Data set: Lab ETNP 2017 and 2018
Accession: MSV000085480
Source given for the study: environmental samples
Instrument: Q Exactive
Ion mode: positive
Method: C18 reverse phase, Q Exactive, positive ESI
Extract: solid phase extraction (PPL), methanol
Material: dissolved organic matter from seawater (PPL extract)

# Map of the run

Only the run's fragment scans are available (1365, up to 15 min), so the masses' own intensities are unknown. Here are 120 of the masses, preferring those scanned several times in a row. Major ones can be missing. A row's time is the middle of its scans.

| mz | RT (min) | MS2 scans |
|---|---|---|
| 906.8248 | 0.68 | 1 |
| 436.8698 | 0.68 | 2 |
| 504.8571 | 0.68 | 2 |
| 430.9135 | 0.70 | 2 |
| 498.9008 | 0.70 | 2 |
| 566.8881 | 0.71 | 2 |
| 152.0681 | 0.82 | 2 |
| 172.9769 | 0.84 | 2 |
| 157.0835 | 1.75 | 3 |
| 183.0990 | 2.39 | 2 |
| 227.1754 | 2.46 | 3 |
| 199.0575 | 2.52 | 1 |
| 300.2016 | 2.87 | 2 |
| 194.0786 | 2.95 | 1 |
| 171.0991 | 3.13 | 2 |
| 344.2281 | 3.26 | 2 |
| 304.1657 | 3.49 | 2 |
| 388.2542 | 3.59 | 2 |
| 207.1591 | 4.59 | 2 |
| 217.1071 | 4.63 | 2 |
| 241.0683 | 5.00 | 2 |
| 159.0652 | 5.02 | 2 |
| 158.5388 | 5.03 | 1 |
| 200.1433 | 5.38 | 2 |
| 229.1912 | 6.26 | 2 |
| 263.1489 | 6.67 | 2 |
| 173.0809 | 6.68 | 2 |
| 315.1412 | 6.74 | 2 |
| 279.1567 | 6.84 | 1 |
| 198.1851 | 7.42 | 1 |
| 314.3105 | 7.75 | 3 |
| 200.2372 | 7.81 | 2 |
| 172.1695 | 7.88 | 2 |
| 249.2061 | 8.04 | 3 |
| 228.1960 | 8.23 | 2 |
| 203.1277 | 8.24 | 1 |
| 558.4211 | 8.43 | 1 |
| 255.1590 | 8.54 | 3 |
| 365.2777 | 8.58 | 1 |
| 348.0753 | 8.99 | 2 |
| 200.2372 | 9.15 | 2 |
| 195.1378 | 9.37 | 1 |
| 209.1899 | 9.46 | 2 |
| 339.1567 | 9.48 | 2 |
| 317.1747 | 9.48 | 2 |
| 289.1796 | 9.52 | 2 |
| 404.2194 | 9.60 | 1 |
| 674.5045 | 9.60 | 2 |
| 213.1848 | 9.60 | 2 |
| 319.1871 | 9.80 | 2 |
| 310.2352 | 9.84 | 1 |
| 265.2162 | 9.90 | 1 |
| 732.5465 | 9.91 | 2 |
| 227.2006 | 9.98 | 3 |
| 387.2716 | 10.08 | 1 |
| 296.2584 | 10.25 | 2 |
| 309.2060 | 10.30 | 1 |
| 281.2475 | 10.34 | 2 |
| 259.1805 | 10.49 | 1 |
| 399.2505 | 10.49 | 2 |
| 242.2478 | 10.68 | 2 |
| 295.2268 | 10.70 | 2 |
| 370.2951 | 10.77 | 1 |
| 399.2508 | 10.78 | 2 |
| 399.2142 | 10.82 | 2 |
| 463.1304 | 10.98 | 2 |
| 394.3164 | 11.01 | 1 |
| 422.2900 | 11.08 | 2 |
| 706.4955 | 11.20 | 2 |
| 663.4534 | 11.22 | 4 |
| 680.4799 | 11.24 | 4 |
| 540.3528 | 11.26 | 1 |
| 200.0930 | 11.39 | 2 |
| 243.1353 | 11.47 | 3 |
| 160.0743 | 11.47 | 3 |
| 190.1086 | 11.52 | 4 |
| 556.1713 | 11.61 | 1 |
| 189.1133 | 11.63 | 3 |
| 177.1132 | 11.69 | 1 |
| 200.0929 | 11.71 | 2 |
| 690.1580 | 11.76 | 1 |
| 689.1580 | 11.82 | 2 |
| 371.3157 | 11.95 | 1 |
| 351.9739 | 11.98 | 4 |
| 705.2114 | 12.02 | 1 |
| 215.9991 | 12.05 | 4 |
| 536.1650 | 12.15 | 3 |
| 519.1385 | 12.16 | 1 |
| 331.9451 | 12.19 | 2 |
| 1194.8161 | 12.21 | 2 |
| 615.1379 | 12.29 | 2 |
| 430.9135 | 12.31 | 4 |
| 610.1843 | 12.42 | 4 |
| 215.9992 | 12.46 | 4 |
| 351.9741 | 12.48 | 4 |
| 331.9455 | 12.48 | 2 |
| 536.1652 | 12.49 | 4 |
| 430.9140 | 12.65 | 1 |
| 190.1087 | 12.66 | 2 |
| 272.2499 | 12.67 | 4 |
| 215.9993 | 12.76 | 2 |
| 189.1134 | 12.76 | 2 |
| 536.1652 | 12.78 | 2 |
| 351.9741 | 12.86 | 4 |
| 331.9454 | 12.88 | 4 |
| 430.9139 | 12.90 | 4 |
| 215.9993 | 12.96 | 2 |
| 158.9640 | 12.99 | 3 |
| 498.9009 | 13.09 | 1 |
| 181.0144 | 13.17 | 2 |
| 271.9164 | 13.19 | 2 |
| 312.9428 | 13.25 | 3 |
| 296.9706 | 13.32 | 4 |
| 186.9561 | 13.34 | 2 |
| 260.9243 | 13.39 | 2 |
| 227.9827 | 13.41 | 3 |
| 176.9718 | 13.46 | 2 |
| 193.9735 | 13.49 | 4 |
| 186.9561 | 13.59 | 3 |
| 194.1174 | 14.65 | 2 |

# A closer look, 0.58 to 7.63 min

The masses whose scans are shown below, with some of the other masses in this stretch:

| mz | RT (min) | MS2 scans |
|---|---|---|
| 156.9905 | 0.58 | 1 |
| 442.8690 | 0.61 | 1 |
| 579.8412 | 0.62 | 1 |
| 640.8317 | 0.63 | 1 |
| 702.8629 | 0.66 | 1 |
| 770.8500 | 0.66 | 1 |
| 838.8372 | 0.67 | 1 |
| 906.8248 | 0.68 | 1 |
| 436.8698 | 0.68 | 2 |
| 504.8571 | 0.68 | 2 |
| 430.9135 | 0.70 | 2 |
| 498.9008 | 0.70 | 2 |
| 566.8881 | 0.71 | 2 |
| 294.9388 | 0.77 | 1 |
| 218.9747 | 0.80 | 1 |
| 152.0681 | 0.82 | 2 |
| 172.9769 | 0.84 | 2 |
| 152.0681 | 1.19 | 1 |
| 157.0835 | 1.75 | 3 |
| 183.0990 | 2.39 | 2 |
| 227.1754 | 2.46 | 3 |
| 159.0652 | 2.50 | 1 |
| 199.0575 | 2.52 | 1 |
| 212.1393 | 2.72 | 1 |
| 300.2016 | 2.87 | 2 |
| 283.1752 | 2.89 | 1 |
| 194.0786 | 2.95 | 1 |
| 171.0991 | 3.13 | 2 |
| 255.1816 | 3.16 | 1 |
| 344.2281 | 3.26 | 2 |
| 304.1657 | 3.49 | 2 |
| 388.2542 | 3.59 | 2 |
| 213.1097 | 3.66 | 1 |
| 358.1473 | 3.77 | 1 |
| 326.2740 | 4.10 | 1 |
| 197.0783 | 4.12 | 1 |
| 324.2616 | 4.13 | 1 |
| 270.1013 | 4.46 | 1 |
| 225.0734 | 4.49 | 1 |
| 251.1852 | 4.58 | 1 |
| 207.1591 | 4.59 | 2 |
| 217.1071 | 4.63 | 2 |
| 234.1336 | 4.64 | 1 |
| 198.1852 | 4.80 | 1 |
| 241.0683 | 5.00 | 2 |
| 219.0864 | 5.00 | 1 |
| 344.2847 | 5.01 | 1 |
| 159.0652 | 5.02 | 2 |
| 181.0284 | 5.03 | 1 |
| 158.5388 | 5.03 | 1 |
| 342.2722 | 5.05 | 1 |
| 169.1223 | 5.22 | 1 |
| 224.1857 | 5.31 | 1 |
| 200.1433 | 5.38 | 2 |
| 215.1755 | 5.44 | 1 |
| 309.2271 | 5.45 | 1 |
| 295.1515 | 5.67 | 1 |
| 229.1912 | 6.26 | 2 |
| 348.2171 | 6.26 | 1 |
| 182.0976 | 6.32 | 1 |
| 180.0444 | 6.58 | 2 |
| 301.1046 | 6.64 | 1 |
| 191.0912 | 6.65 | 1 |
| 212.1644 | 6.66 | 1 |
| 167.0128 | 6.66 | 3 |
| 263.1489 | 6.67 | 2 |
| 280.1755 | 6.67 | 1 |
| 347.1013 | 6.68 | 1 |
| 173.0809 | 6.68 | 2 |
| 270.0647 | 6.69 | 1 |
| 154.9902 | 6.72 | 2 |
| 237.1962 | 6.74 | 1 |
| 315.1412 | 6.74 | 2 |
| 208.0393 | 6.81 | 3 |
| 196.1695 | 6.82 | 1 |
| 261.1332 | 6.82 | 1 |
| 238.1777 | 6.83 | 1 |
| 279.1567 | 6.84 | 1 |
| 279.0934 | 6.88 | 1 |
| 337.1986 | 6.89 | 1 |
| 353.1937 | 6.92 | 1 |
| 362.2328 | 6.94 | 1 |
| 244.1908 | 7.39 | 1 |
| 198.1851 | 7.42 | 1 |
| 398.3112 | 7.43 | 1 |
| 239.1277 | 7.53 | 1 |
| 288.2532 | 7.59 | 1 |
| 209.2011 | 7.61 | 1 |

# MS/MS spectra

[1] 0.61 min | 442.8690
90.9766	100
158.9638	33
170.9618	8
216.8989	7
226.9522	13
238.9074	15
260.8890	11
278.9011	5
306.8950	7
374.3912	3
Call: Reads as inorganic or metal-containing ion.

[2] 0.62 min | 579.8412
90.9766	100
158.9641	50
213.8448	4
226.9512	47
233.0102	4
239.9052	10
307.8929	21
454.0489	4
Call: Reads as inorganic or metal-containing ion.

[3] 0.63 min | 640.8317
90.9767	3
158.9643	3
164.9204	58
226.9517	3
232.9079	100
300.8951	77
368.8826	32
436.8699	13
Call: Reads as inorganic or metal-containing ion.

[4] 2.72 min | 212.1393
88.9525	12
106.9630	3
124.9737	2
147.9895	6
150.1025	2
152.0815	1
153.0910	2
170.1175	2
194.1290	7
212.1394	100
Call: Ion formula probably C10H18N3O2+. This ion alone may not settle the call.

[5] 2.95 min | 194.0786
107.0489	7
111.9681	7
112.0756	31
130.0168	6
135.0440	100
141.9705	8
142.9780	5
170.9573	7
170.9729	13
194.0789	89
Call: Ion C8H13NNaO3+, likely [M+Na]+ of C8H13NO3; structure open. This ion alone may not settle the call.
Peak formulas, by exact mass: 194.0789 = C8H13NNaO3+ (precursor) | 135.0440 = C8H7O2+ | 112.0756 = C6H10NO+ loss of C2H3NaO2 | 107.0489 = C7H7O+

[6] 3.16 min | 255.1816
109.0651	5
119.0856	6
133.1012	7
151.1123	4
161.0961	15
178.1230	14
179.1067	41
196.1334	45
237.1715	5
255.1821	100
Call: Ion formula probably C12H23N4O2+. This ion alone may not settle the call.
Peak formulas, by exact mass: 255.1821 = C12H23N4O2+ (precursor) | 237.1715 = C12H21N4O+ loss of H2O | 196.1334 = C11H18NO2+ loss of CH5N3 | 178.1230 = C11H16NO+ loss of CH7N3O | 151.1123 = C10H15O+ loss of C2H8N4O | 133.1012 = C10H13+ loss of C2H10N4O2 | 119.0856 = C9H11+ loss of C3H12N4O2 | 109.0651 = C7H9O+ loss of C5H14N4O

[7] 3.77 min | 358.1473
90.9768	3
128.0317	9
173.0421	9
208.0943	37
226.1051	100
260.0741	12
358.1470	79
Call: Ion C14H25NNaO8+, likely [M+Na]+ of C14H25NO8; structure open.
Peak formulas, by exact mass: 358.1470 = C14H25NNaO8+ (precursor) | 260.0741 = C8H15NNaO7+ loss of C6H10O | 226.1051 = C9H17NNaO4+ loss of C5H8O4 | 208.0943 = C9H15NNaO3+ loss of C5H10O5 | 173.0421 = C5H10NaO5+ loss of C9H15NO3 | 128.0317 = C3H7NNaO3+
Possible structures for C14H25NO8 [M+Na]+ (probability): CCCCCC(=O)NC(COC1OCC(O)C(O)C1O)C(=O)O (in silico), p=10% | other, p=90%

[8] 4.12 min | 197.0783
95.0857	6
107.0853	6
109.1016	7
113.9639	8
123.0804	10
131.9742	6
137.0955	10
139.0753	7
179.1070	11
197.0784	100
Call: Ion formula probably C8H14NaO4+.

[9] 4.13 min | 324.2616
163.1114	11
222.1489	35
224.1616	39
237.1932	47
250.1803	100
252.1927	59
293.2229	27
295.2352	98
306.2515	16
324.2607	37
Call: Precursor loses H2O to 306.2515.

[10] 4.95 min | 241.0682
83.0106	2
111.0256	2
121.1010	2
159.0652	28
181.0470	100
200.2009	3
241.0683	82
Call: Best structure, with high confidence: triacetin, CC(=O)OCC(COC(C)=O)OC(C)=O (C9H14O6, [M+Na]+).
Peak formulas, by exact mass: 241.0683 = C9H14NaO6+ (precursor) | 181.0470 = C7H10NaO4+ loss of C2H4O2 | 159.0652 = C7H11O4+ loss of C2H3NaO2
Possible structures for C9H14O6 [M+Na]+ (probability): triacetin, CC(=O)OCC(COC(C)=O)OC(C)=O, p=90% | other, p=10%

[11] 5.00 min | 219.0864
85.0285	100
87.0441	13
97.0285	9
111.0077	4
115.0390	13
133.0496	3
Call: Appears at about the same time as scan 10, and together they fit one molecule, C9H14O6, as [M+Na]+ there and [M+H]+ here. That would make the ion C9H15O6+.
Peak formulas, by exact mass: 115.0390 = C5H7O3+ loss of C4H8O3 | 111.0077 = C5H3O3+ | 97.0285 = C5H5O2+ loss of C4H10O4 | 87.0441 = C4H7O2+ loss of C5H8O4 | 85.0285 = C4H5O2+ loss of C5H10O4

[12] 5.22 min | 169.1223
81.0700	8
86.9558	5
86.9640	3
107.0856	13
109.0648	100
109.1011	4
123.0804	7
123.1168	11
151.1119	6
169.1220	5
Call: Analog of 2-Methyl-5-(prop-1-en-2-yl)cyclohex-3-enone (C=C(C)C1C=CC(C)C(=O)C1); mass difference +18.0106, +H2O. (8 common, 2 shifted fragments) Ion formula C10H17O2+. Probably water added: a hydrated form, or a less dehydrated ion of the same compound; the site is not known. Treat the relationship as a lead only.
Peak formulas, by exact mass: 169.1220 = C10H17O2+ (precursor) | 151.1119 = C10H15O+ loss of H2O | 123.1168 = C9H15+ loss of CH2O2 | 123.0804 = C8H11O+ loss of C2H6O | 109.1011 = C8H13+ loss of C2H4O2 | 109.0648 = C7H9O+ loss of C3H8O | 107.0856 = C8H11+ loss of C2H6O2 | 81.0700 = C6H9+ loss of C4H8O2

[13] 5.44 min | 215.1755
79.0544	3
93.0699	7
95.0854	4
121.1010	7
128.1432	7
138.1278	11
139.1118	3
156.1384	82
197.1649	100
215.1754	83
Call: Ion C11H23N2O2+, likely [M+H]+ of C11H22N2O2; structure open.
Peak formulas, by exact mass: 215.1754 = C11H23N2O2+ (precursor) | 197.1649 = C11H21N2O+ loss of H2O | 156.1384 = C9H18NO+ loss of C2H5NO | 138.1278 = C9H16N+ loss of C2H7NO2 | 128.1432 = C8H18N+ loss of C3H5NO2 | 121.1010 = C9H13+ | 93.0699 = C7H9+

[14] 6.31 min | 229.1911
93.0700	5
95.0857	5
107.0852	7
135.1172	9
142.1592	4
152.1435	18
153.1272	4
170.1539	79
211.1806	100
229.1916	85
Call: Ion C12H25N2O2+, likely [M+H]+ of C12H24N2O2; structure open.
Peak formulas, by exact mass: 229.1916 = C12H25N2O2+ (precursor) | 211.1806 = C12H23N2O+ loss of H2O | 170.1539 = C10H20NO+ loss of C2H5NO | 153.1272 = C10H17O+ loss of C2H8N2O | 152.1435 = C10H18N+ loss of C2H7NO2 | 142.1592 = C9H20N+ loss of C3H5NO2 | 135.1172 = C10H15+ | 107.0852 = C8H11+ | 95.0857 = C7H11+ loss of C5H14N2O2 | 93.0700 = C7H9+

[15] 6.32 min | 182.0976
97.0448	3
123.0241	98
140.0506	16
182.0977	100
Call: Ion C10H13FNO+, likely [M+H]+ of C10H12FNO; structure open. Likely class: Benzene and substituted derivatives.
Peak formulas, by exact mass: 182.0977 = C10H13FNO+ (precursor) | 140.0506 = C7H7FNO+ loss of C3H6 | 123.0241 = C7H4FO+ loss of C3H9N

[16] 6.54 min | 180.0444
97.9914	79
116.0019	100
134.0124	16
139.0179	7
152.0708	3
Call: Probably not a sample metabolite as such: calcium adduct ion, CaC6H10N3O+.

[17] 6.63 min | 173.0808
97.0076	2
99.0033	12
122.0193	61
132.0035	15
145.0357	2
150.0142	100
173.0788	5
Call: Composition C8H13O4+; not identified further. This ion alone may not settle the call. Much of the strong signal is not assigned to this ion.

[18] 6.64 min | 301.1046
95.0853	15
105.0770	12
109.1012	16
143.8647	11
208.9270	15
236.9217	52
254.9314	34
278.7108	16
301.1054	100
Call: Ion formula probably C12H22KO6+. This ion alone may not settle the call.

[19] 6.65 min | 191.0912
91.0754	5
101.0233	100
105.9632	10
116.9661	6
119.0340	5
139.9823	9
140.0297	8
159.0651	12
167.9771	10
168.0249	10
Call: Ion C8H15O5+, likely [M+H]+ of C8H14O5; structure open.
Peak formulas, by exact mass: 159.0651 = C7H11O4+ loss of CH4O | 119.0340 = C4H7O4+ loss of C4H8O | 101.0233 = C4H5O3+ loss of C4H10O2 | 91.0754 = C4H11O2+ loss of C4H4O3
Possible structures for C8H14O5 [M+H]+ (probability): 4-(3-methoxypropoxy)-4-oxobutanoic acid, COCCCOC(=O)CCC(=O)O, p=49% | 4-(2-methoxypropoxy)-4-oxobutanoic acid, COC(C)COC(=O)CCC(=O)O, p=7% | 4-(4-hydroxybutoxy)-4-oxobutanoic acid, O=C(O)CCC(=O)OCCCCO, p=6% | other, p=38%

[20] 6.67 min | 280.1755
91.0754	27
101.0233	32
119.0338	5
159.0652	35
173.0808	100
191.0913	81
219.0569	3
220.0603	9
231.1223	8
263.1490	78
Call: Ion C12H26NO6+, likely [M+NH4]+ of C12H22O6; structure open.
Peak formulas, by exact mass: 263.1490 = C12H23O6+ loss of NH3 | 231.1223 = C11H19O5+ | 191.0913 = C8H15O5+ loss of C4H11NO | 119.0338 = C4H7O4+ loss of C8H19NO2 | 101.0233 = C4H5O3+ | 91.0754 = C4H11O2+ loss of C8H15NO4
Possible structures for C12H22O6 [M+NH4]+ (probability): bis(2-methoxypropyl) butanedioate, COC(C)COC(=O)CCC(=O)OCC(C)OC, p=15% | bis(3-methoxypropyl) butanedioate, COCCCOC(=O)CCC(=O)OCCCOC (in silico), p=13% | bis(2-methoxypropyl) 2-methylpropanedioate, COC(C)COC(=O)C(C)C(=O)OCC(C)OC, p=3% | bis(1-methoxypropan-2-yl) butanedioate, COCC(C)OC(=O)CCC(=O)OC(C)COC (in silico), p=3% | other, p=66%

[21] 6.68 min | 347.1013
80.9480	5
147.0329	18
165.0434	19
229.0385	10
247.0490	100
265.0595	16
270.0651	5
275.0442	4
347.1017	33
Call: Probably not a sample metabolite as such: calcium adduct ion, CaC13H23O8+.

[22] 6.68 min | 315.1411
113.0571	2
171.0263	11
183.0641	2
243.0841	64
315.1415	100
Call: Tentative formulas, best first: C19H23O2S+, score 0.30; C13H24NaO7+, score 0.19.

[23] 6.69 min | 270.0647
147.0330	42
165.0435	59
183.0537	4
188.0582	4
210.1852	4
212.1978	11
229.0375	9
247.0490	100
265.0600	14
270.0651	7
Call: Probably not a sample metabolite as such: calcium adduct ion, CaC10H16NO5+.

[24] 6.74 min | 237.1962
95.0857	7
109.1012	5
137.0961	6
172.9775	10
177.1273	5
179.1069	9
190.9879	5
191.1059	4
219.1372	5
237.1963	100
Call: Composition C14H25N2O+; not identified further. This ion alone may not settle the call.

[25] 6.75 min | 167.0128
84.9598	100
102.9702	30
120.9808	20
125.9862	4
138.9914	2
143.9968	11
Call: Reads as inorganic or metal-containing ion.

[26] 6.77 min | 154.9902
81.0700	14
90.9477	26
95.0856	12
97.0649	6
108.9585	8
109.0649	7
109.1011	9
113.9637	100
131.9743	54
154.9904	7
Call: Probably not a sample metabolite as such: iron adduct ion, FeC4H7N2O+.

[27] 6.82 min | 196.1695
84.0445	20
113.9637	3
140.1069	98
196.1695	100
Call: Ion C12H22NO+, likely [M+H]+ of C12H21NO; structure open.
Peak formulas, by exact mass: 196.1695 = C12H22NO+ (precursor) | 140.1069 = C8H14NO+ loss of C4H8 | 84.0445 = C4H6NO+ loss of C8H16

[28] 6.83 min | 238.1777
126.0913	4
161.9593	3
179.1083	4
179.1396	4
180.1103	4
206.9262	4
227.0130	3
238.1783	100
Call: Composition C12H25NNaO2+; not identified further. This ion alone may not settle the call.

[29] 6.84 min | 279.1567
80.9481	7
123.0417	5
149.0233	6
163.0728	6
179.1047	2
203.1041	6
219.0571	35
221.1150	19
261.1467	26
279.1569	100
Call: Ion C14H24NaO4+, likely [M+Na]+ of C14H24O4; structure open.
Peak formulas, by exact mass: 279.1569 = C14H24NaO4+ (precursor) | 261.1467 = C14H22NaO3+ loss of H2O | 221.1150 = C11H18NaO3+ loss of C3H6O | 203.1041 = C11H16NaO2+ loss of C3H8O2 | 179.1047 = C9H16NaO2+ loss of C5H8O2 | 163.0728 = C8H12NaO2+ loss of C6H12O2 | 123.0417 = C5H8NaO2+ loss of C9H16O2

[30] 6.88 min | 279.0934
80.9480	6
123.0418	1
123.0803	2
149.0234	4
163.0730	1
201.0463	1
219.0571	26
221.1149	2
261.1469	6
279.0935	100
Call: Composition C18H16OP+; not identified further.

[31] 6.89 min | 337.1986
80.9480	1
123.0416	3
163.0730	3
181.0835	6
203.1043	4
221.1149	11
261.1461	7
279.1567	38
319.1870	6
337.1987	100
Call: Ion formula probably C17H30NaO5+. This ion alone may not settle the call.
Peak formulas, by exact mass: 337.1987 = C17H30NaO5+ (precursor) | 279.1567 = C14H24NaO4+ loss of C3H6O | 261.1461 = C14H22NaO3+ loss of C3H8O2 | 221.1149 = C11H18NaO3+ loss of C6H12O2 | 203.1043 = C11H16NaO2+ loss of C6H14O3 | 181.0835 = C8H14NaO3+ loss of C9H16O2 | 163.0730 = C8H12NaO2+ loss of C9H18O3 | 123.0416 = C5H8NaO2+

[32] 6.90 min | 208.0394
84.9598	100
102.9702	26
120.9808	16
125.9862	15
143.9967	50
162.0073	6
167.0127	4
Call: Probably not a sample metabolite as such: calcium adduct ion, CaC7H10N3O2+.

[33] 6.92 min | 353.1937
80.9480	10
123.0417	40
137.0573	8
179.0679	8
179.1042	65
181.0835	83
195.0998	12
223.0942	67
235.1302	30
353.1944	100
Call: Ion C17H30NaO6+, likely [M+Na]+ of C17H30O6; structure open.
Peak formulas, by exact mass: 353.1944 = C17H30NaO6+ (precursor) | 235.1302 = C12H20NaO3+ loss of C5H10O3 | 223.0942 = C10H16NaO4+ loss of C7H14O2 | 195.0998 = C9H16NaO3+ loss of C8H14O3 | 181.0835 = C8H14NaO3+ loss of C9H16O3 | 179.1042 = C9H16NaO2+ loss of C8H14O4 | 179.0679 = C8H12NaO3+ loss of C9H18O3 | 137.0573 = C6H10NaO2+ | 123.0417 = C5H8NaO2+

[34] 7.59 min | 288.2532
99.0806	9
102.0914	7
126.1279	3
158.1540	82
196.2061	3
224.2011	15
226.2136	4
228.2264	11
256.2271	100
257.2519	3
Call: Ion C16H34NO3+, likely [M+H]+ of C16H33NO3; structure open.
Peak formulas, by exact mass: 256.2271 = C15H30NO2+ loss of CH4O | 224.2011 = C14H26NO+ | 158.1540 = C9H20NO+ loss of C7H14O2 | 102.0914 = C5H12NO+ loss of C11H22O2 | 99.0806 = C6H11O+ loss of C10H23NO2

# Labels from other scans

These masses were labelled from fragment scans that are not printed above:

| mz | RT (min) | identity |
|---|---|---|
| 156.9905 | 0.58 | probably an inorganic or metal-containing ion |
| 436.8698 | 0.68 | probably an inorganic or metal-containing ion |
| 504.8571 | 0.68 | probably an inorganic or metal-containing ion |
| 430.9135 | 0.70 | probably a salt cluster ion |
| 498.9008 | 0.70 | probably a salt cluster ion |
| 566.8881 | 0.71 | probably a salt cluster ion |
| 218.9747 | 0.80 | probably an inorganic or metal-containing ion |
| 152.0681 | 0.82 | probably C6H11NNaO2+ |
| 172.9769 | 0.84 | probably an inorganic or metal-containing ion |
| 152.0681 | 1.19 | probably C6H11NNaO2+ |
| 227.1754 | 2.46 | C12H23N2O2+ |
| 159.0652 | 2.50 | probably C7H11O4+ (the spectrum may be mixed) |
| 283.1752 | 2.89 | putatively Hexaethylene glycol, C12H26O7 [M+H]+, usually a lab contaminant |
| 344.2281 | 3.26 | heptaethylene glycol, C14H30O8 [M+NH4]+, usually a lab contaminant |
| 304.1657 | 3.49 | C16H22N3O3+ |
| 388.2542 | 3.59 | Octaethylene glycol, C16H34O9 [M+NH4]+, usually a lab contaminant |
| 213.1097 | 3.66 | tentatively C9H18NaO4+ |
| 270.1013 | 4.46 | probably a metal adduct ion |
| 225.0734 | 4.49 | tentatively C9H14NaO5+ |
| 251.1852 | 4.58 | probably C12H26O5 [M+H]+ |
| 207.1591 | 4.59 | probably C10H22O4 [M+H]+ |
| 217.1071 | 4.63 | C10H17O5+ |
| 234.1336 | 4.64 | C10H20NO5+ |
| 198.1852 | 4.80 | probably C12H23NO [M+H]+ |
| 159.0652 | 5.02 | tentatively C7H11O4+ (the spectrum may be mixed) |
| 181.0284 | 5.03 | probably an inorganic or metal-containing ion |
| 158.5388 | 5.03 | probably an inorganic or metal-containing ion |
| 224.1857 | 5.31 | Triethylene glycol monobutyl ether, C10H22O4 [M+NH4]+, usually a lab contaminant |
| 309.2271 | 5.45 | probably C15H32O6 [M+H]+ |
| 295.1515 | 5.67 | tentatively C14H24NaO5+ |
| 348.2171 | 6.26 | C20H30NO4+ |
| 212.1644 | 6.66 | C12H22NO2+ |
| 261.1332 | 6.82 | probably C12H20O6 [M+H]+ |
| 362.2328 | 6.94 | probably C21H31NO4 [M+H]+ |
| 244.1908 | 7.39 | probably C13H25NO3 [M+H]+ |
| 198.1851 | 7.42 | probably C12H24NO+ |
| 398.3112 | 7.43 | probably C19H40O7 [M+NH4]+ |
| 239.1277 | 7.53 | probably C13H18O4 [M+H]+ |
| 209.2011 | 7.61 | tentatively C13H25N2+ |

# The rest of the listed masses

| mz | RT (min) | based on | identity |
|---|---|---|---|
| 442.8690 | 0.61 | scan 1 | probably an inorganic or metal-containing ion |
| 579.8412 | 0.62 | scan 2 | probably an inorganic or metal-containing ion |
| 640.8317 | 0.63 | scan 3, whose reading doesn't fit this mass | unassigned |
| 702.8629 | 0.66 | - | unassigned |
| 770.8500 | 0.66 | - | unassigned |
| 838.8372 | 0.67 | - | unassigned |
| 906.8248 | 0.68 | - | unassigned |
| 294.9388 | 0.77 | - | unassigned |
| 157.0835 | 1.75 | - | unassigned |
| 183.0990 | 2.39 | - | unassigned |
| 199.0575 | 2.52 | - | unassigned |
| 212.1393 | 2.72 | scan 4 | tentatively C10H18N3O2+ |
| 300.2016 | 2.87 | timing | probably [M+NH4]+ of the molecule that gives 283.1752 (putatively Hexaethylene glycol), usually a lab contaminant |
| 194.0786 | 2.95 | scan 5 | probably C8H13NO3 [M+Na]+ |
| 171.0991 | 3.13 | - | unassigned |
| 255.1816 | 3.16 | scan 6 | tentatively C12H23N4O2+ |
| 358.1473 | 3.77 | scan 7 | probably C14H25NO8 [M+Na]+ |
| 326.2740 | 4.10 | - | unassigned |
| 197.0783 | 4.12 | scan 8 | tentatively C8H14NaO4+ |
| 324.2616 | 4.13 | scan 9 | unassigned |
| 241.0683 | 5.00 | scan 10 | triacetin, C9H14O6 [M+Na]+ |
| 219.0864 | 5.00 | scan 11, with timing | probably [M+H]+ of the molecule that gives 241.0683 (triacetin) |
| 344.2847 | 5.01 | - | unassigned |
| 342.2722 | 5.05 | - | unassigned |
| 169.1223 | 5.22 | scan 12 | C10H17O2+ |
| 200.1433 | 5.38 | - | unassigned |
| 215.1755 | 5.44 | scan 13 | probably C11H22N2O2 [M+H]+ |
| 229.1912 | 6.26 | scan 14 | probably C12H24N2O2 [M+H]+ |
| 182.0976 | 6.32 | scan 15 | probably C10H12FNO [M+H]+ |
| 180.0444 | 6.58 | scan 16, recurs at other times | probably a calcium adduct ion (perhaps background, or a peak's tail) |
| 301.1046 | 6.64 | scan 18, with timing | probably [M+K]+ of the molecule that gives 280.1755 (C12H22O6) |
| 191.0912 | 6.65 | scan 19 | probably C8H14O5 [M+H]+ |
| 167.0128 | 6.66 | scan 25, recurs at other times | probably an inorganic or metal-containing ion (perhaps background, or a peak's tail) |
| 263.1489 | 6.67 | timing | probably [M+H]+ of the molecule that gives 280.1755 (C12H22O6) |
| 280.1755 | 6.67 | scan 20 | probably C12H22O6 [M+NH4]+ |
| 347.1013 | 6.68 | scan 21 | probably a calcium adduct ion |
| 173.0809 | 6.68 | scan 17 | probably C8H13O4+ (the spectrum may be mixed) |
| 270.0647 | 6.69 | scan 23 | probably a calcium adduct ion |
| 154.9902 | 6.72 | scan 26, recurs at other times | probably an iron adduct ion (perhaps background, or a peak's tail) |
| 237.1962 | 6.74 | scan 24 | probably C14H25N2O+ |
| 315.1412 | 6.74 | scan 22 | unassigned |
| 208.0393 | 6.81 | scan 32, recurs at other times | probably a calcium adduct ion (perhaps background, or a peak's tail) |
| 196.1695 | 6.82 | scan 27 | probably C12H21NO [M+H]+ |
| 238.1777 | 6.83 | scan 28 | probably C12H25NNaO2+ |
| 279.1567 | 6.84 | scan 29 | probably C14H24O4 [M+Na]+ |
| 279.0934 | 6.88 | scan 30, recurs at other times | probably C18H16OP+ (perhaps background, or a peak's tail) |
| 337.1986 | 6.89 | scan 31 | tentatively C17H30NaO5+ |
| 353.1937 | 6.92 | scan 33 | probably C17H30O6 [M+Na]+ |
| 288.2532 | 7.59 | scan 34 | probably C16H33NO3 [M+H]+ |

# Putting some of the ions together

- At 2.89 min, 2 masses probably come from one molecule, putatively Hexaethylene glycol (C12H26O7), usually a lab contaminant: 283.1752 [M+H]+ and 300.2016 [M+NH4]+.
- At 5.00 min, 2 masses probably come from one molecule, triacetin (C9H14O6): 241.0683 [M+Na]+ and 219.0864 [M+H]+.
- At 6.67 min, 3 masses probably come from one molecule, C12H22O6: 280.1755 [M+NH4]+, 263.1489 [M+H]+ and 301.1046 [M+K]+.